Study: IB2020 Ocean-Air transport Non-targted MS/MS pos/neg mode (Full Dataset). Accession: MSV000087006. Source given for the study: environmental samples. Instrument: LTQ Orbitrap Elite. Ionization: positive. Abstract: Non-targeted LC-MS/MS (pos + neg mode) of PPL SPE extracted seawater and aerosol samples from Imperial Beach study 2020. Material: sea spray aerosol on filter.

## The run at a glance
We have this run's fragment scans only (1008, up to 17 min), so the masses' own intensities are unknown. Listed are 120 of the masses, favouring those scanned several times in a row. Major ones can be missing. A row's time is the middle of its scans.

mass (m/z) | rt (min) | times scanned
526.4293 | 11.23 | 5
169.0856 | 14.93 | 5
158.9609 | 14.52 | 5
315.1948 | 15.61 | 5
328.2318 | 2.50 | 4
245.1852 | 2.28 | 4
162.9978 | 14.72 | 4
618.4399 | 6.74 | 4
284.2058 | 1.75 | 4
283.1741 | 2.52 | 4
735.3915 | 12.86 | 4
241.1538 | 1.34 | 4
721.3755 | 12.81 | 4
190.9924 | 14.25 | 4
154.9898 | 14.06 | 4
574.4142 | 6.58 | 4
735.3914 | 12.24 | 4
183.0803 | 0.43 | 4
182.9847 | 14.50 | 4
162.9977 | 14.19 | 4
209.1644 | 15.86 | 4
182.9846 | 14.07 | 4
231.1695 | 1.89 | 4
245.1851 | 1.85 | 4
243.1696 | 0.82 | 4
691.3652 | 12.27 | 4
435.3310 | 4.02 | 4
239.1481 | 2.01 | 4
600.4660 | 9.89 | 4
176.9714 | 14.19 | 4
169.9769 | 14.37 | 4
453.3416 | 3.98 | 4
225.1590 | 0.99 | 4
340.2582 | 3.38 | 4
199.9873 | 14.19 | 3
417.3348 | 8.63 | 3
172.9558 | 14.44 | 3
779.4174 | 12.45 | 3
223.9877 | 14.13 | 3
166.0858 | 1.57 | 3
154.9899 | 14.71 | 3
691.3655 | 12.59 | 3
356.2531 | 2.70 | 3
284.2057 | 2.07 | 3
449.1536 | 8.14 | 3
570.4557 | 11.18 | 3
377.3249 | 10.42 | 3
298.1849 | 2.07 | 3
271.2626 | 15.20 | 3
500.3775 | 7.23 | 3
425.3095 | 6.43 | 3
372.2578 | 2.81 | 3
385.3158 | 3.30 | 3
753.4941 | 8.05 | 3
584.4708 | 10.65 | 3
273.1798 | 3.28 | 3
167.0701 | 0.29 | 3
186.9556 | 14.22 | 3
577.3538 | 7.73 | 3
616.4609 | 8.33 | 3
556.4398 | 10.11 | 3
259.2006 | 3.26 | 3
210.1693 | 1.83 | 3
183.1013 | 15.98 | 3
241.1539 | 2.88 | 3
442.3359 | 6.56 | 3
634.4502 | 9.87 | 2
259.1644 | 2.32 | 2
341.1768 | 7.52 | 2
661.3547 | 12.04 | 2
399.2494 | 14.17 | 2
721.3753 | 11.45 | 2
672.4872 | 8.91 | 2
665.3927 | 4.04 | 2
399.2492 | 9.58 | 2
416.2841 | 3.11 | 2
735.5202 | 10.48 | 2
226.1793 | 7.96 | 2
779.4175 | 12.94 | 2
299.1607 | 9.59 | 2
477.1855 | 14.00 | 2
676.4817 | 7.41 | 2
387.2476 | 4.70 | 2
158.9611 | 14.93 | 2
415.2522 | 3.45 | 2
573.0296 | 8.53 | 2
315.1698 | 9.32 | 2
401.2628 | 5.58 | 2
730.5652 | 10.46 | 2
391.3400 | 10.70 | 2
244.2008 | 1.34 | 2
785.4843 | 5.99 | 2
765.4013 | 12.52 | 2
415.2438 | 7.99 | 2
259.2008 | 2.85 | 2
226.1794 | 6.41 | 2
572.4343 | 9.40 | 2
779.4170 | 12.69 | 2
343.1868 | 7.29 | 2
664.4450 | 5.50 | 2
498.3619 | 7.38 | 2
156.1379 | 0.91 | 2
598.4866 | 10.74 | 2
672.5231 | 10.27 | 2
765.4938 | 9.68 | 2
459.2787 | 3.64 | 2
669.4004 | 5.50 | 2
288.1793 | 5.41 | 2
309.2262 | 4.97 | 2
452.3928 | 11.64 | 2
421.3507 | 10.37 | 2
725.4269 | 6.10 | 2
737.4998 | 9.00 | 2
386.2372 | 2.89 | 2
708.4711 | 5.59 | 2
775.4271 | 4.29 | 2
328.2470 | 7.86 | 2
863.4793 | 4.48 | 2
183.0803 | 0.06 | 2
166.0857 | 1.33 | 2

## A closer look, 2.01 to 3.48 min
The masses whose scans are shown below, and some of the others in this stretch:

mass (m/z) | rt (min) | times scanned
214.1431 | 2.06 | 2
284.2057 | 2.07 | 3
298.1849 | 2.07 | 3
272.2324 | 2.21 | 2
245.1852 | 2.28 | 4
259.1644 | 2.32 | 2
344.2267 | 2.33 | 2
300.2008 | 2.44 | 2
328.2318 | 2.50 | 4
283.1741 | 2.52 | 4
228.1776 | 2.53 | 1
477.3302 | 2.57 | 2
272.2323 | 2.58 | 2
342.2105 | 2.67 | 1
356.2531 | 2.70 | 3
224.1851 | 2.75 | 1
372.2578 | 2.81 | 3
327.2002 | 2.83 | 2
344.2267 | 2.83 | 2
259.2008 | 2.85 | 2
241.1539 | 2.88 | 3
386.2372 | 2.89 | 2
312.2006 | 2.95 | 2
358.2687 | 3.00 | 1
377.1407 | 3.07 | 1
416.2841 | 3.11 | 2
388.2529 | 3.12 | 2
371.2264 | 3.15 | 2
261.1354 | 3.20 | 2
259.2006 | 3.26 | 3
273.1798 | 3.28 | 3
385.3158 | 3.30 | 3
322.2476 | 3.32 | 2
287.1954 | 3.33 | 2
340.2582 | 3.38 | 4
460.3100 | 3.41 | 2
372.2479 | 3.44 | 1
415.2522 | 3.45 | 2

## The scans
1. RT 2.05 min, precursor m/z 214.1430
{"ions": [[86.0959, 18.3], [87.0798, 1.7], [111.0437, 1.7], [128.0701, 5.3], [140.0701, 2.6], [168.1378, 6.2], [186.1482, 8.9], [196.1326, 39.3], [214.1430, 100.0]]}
Composition C11H20NO3+; not identified further. (p = 1.00).
Peak formulas, by exact mass: 86.0959: C5H12N+ | 87.0798: C5H11O+ | 111.0437: C6H7O2+ | 128.0701: C6H10NO2+ (C5H10O lost) | 140.0701: C7H10NO2+ (C4H10O lost) | 168.1378: C10H18NO+ (CH2O2 lost) | 186.1482: C10H20NO2+ (CO lost) | 196.1326: C11H18NO2+ (H2O lost) | 214.1430: C11H20NO3+ precursor

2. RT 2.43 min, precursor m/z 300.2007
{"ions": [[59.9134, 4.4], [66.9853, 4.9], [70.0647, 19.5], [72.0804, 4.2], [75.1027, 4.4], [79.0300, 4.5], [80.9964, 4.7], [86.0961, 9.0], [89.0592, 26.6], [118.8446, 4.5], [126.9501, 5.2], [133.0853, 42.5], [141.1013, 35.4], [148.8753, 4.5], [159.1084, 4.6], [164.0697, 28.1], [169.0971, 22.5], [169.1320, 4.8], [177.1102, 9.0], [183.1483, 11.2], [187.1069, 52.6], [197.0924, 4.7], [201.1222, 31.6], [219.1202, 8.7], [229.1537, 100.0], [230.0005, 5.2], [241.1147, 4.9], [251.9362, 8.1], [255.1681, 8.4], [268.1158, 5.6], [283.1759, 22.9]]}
Best ion formula, uncertain: C12H30NO7+. A better scan would help confirm this.

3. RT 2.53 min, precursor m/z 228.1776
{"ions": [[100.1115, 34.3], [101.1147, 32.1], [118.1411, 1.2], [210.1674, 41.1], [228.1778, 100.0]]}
Composition C12H23N2O2+; not identified further. What was isolated is the M+1 isotope of that ion.

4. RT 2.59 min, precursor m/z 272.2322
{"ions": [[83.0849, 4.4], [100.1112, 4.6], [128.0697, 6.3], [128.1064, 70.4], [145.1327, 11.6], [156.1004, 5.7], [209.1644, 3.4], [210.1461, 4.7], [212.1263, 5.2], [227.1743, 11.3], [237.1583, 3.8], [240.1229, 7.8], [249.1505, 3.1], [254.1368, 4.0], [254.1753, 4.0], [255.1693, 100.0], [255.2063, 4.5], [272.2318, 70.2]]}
Best ion formula, uncertain: C14H30N3O2+. The call may need more than this one scan.

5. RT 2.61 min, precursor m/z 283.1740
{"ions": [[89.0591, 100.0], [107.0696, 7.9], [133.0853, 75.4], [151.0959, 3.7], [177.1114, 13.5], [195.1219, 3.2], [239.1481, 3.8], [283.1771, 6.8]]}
Putatively Hexaethylene glycol (C12H26O7, [M+H]+): OCCOCCOCCOCCOCCOCCO. Compound class: Organic oxygen compounds / Organooxygen compounds.
Peak formulas, by exact mass: 89.0591: C4H9O2+ | 133.0853: C6H13O3+ | 151.0959: C6H15O4+ | 177.1114: C8H17O4+ | 195.1219: C8H19O5+ (C4H8O2 lost) | 239.1481: C10H23O6+ (C2H4O lost) | 283.1771: C12H27O7+ precursor

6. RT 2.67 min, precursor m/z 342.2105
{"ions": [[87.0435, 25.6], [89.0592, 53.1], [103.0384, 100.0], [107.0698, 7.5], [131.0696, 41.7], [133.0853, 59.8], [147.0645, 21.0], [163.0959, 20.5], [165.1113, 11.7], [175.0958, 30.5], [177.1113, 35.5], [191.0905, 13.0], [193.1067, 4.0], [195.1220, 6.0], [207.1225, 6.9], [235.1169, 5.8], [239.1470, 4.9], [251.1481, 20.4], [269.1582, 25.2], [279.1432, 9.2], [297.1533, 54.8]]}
Tentatively CCOC(=O)COCCOCCOCCOCCOCCO or a related isomer (C14H28O8, [M+NH4]+). (p = 0.51).
Ranked candidates for C14H28O8 [M+NH4]+: CCOC(=O)COCCOCCOCCOCCOCCO: 42% | other: 58%
Peak formulas, by exact mass: 87.0435: C4H7O2+ | 89.0592: C4H9O2+ | 103.0384: C4H7O3+ | 107.0698: C4H11O3+ | 131.0696: C6H11O3+ | 133.0853: C6H13O3+ | 147.0645: C6H11O4+ | 163.0959: C7H15O4+ | 165.1113: C7H17O4+ | 175.0958: C8H15O4+ | 177.1113: C8H17O4+ | 195.1220: C8H19O5+ | 207.1225: C9H19O5+ | 239.1470: C10H23O6+ | 251.1481: C11H23O6+ (C3H9NO2 lost) | 269.1582: C11H25O7+ (C3H7NO lost) | 279.1432: C12H23O7+ | 297.1533: C12H25O8+ (C2H7N lost)

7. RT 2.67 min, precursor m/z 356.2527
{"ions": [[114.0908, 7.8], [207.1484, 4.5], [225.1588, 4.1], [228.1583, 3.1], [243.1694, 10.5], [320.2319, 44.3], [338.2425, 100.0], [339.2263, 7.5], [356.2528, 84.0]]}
C18H34N3O4+; most likely C18H33N3O4 as [M+H]+. No structure assigned. (p = 0.73).
Peak formulas, by exact mass: 114.0908: C6H12NO+ | 207.1484: C12H19N2O+ | 225.1588: C12H21N2O2+ | 243.1694: C12H23N2O3+ | 320.2319: C18H30N3O2+ (2 H2O lost) | 338.2425: C18H32N3O3+ (H2O lost) | 339.2263: C18H31N2O4+ (NH3 lost) | 356.2528: C18H34N3O4+ precursor

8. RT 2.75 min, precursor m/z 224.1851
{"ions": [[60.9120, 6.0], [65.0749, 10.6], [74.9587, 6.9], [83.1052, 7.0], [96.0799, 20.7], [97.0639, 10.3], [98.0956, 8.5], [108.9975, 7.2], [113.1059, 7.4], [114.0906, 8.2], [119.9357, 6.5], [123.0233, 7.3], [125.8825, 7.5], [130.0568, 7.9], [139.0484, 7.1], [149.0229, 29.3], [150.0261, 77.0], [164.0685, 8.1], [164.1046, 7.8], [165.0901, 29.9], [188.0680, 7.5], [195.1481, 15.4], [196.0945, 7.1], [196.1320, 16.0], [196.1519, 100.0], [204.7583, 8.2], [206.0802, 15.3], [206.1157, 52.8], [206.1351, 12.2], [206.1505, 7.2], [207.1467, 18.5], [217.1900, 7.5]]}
Formula: undetermined. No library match.

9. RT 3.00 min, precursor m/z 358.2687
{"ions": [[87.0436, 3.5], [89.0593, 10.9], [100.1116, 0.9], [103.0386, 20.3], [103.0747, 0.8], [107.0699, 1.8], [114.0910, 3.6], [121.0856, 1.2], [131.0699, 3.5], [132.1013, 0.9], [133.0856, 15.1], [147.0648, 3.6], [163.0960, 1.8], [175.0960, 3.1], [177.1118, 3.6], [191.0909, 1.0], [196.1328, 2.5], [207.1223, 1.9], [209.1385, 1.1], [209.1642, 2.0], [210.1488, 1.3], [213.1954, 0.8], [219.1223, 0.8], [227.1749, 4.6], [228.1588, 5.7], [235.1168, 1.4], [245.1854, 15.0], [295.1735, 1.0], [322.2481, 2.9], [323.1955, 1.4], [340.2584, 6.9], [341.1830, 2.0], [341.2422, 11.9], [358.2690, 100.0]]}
C18H36N3O4+; most likely C18H35N3O4 as [M+H]+. No structure assigned. (p = 0.96).
Ranked candidates for C18H35N3O4 [M+H]+: 6-[6-(6-aminohexanoylamino)hexanoylamino]hexanoic acid, NCCCCCC(=O)NCCCCCC(=O)NCCCCCC(=O)O: 50% | other: 50%
Peak formulas, by exact mass: 87.0436: C4H7O2+ | 100.1116: C6H14N+ | 103.0386: C4H7O3+ | 107.0699: C4H11O3+ | 114.0910: C6H12NO+ | 121.0856: C5H13O3+ | 131.0699: C6H11O3+ | 132.1013: C6H14NO2+ | 147.0648: C6H11O4+ | 163.0960: C7H15O4+ | 175.0960: C8H15O4+ | 196.1328: C11H18NO2+ | 209.1642: C12H21N2O+ | 210.1488: C12H20NO2+ | 227.1749: C12H23N2O2+ | 228.1588: C12H22NO3+ | 245.1854: C12H25N2O3+ | 322.2481: C18H32N3O2+ (2 H2O lost) | 340.2584: C18H34N3O3+ (H2O lost) | 341.2422: C18H33N2O4+ (NH3 lost) | 358.2690: C18H36N3O4+ precursor

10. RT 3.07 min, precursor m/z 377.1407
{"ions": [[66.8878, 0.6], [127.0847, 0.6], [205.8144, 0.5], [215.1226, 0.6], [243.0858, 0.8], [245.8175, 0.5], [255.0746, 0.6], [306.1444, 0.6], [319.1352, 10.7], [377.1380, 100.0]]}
Best ion formula, uncertain: C14H26NaO10+. (p = 0.68).
Peak formulas, by exact mass: 243.0858: C11H15O6+ | 319.1352: C12H24NaO8+ (C2H2O2 lost) | 377.1380: C14H26NaO10+ precursor

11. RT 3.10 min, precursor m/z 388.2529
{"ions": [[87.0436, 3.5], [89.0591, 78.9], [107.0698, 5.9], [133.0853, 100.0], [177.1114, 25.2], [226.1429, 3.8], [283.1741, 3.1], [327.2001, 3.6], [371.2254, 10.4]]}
Likely Octaethylene glycol, OCCOCCOCCOCCOCCOCCOCCOCCO (C16H34O9, [M+NH4]+). (p = 0.89). Likely class: Organooxygen compounds.
Ranked candidates for C16H34O9 [M+NH4]+: Octaethylene glycol, OCCOCCOCCOCCOCCOCCOCCOCCO: 89% | other: 11%
Peak formulas, by exact mass: 89.0591: C4H9O2+ | 107.0698: C4H11O3+ | 133.0853: C6H13O3+ | 177.1114: C8H17O4+ | 371.2254: C16H35O9+ (NH3 lost)

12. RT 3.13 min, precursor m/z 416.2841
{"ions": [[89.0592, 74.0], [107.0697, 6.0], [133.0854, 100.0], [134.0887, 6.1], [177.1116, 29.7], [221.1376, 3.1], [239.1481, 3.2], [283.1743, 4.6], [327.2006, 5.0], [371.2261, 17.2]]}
C18H42NO9+; most likely C18H38O9 as [M+NH4]+. No structure assigned. (p = 0.84). Likely class: Organooxygen compounds.
Ranked candidates for C18H38O9 [M+NH4]+: 3,6,9,12,15,18,21,24-octaoxahexacosan-1-ol, CCOCCOCCOCCOCCOCCOCCOCCOCCO: 41% | other: 59%
Peak formulas, by exact mass: 89.0592: C4H9O2+ | 107.0697: C4H11O3+ | 133.0854: C6H13O3+ | 177.1116: C8H17O4+ | 283.1743: C12H27O7+ | 327.2006: C14H31O8+ (C4H11NO lost) | 371.2261: C16H35O9+ (C2H7N lost)

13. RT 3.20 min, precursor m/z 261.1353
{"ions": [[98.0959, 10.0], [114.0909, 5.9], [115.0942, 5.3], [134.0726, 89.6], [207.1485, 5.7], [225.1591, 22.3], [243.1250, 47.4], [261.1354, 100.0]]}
Best ion formula, uncertain: C12H22ClN2O2+. (p = 0.68).
Peak formulas, by exact mass: 98.0959: C6H12N+ | 114.0909: C6H12NO+ | 134.0726: C6H13ClN+ | 207.1485: C12H19N2O+ | 225.1591: C12H21N2O2+ (HCl lost) | 243.1250: C12H20ClN2O+ (H2O lost) | 261.1354: C12H22ClN2O2+ precursor

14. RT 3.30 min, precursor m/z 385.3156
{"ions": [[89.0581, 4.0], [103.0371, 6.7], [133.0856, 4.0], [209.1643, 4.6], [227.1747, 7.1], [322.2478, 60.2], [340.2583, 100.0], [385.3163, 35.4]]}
Precursor loses C2H7N to 340.2583. Formula candidates: C20H41N4O3+, score 0.88. Top candidate: [M+H]+ of C20H40N4O3. Assuming C20H41N4O3+: peaks explained: 340.2583 C18H34N3O3+, 322.2478 C18H32N3O2+, 227.1747 C12H23N2O2+, 209.1643 C12H21N2O+. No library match.

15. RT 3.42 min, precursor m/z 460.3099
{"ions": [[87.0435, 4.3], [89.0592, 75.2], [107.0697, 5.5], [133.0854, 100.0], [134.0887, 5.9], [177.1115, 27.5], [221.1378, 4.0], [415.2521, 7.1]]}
Tentatively PEG-10EO, CCOCCOCCOCCOCCOCCOCCOCCOCCOCCO (C20H42O10, [M+NH4]+). (p = 0.55).
Ranked candidates for C20H42O10 [M+NH4]+: PEG-10EO, CCOCCOCCOCCOCCOCCOCCOCCOCCOCCO: 55% | other: 45%
Peak formulas, by exact mass: 87.0435: C4H7O2+ | 89.0592: C4H9O2+ | 107.0697: C4H11O3+ | 133.0854: C6H13O3+ | 177.1115: C8H17O4+ | 221.1378: C10H21O5+ | 415.2521: C18H39O10+ (C2H7N lost)

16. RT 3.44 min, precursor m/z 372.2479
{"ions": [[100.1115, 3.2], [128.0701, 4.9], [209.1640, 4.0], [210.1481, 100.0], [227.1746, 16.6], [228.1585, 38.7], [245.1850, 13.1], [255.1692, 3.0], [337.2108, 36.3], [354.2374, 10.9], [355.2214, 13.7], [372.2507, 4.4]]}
C18H34N3O5+; most likely C18H33N3O5 as [M+H]+. No structure assigned. (p = 0.80).
Peak formulas, by exact mass: 128.0701: C6H10NO2+ | 210.1481: C12H20NO2+ | 227.1746: C12H23N2O2+ | 228.1585: C12H22NO3+ | 245.1850: C12H25N2O3+ | 337.2108: C18H29N2O4+ (H2O + NH3 lost) | 354.2374: C18H32N3O4+ (H2O lost) | 355.2214: C18H31N2O5+ (NH3 lost) | 372.2507: C18H34N3O5+ precursor

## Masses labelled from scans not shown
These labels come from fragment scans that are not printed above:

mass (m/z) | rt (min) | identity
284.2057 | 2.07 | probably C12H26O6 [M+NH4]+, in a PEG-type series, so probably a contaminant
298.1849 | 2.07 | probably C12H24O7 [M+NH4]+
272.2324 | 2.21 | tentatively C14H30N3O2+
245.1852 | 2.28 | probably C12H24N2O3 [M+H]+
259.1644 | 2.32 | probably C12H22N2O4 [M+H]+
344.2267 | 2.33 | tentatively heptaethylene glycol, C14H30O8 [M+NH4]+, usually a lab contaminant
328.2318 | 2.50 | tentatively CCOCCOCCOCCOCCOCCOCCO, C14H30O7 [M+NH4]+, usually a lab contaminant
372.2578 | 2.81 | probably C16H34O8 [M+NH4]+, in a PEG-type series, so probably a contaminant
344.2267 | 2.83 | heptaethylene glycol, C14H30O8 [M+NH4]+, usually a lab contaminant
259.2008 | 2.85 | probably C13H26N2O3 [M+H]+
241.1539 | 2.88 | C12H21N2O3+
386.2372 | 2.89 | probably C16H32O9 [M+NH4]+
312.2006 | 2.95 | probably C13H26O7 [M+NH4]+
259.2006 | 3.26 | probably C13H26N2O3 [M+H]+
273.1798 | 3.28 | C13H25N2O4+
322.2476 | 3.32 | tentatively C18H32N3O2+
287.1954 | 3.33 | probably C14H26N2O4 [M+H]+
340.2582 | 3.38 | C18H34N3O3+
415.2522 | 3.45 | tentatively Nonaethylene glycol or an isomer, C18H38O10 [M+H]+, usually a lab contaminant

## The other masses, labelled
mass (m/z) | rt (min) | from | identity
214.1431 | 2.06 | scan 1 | C11H20NO3+
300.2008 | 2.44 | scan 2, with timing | probably [M+NH4]+ of the molecule that gives 283.1741 (putatively Hexaethylene glycol), usually a lab contaminant
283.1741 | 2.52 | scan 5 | putatively Hexaethylene glycol, C12H26O7 [M+H]+, usually a lab contaminant
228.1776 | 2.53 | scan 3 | perhaps an isotope peak of C12H23N2O2+
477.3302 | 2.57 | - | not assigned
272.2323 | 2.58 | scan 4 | tentatively C14H30N3O2+
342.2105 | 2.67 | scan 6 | tentatively CCOC(=O)COCCOCCOCCOCCOCCO or an isomer, C14H28O8 [M+NH4]+, usually a lab contaminant
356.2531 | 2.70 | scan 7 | probably C18H33N3O4 [M+H]+
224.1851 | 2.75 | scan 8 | not assigned
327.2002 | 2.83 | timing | probably [M+H]+ of the molecule that gives 344.2267 (heptaethylene glycol), usually a lab contaminant
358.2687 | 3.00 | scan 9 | probably C18H35N3O4 [M+H]+
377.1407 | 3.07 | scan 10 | tentatively C14H26NaO10+
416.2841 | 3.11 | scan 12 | probably C18H38O9 [M+NH4]+, in a PEG-type series, so probably a contaminant
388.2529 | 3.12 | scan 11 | likely Octaethylene glycol, C16H34O9 [M+NH4]+, usually a lab contaminant
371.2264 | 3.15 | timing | probably [M+H]+ of the molecule that gives 388.2529 (likely Octaethylene glycol), usually a lab contaminant
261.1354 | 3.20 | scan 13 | tentatively C12H22ClN2O2+
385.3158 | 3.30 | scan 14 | not assigned
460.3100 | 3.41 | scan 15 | tentatively PEG-10EO, C20H42O10 [M+NH4]+, usually a lab contaminant
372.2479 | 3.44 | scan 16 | probably C18H33N3O5 [M+H]+

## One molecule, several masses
- At 2.52 min, 2 masses probably come from one molecule, putatively Hexaethylene glycol (C12H26O7), usually a lab contaminant: 283.1741 [M+H]+ and 300.2008 [M+NH4]+.
- At 2.83 min, 2 masses probably come from one molecule, heptaethylene glycol (C14H30O8), usually a lab contaminant: 344.2267 [M+NH4]+ and 327.2002 [M+H]+.
- At 3.12 min, 2 masses probably come from one molecule, likely Octaethylene glycol (C16H34O9), usually a lab contaminant: 388.2529 [M+NH4]+ and 371.2264 [M+H]+.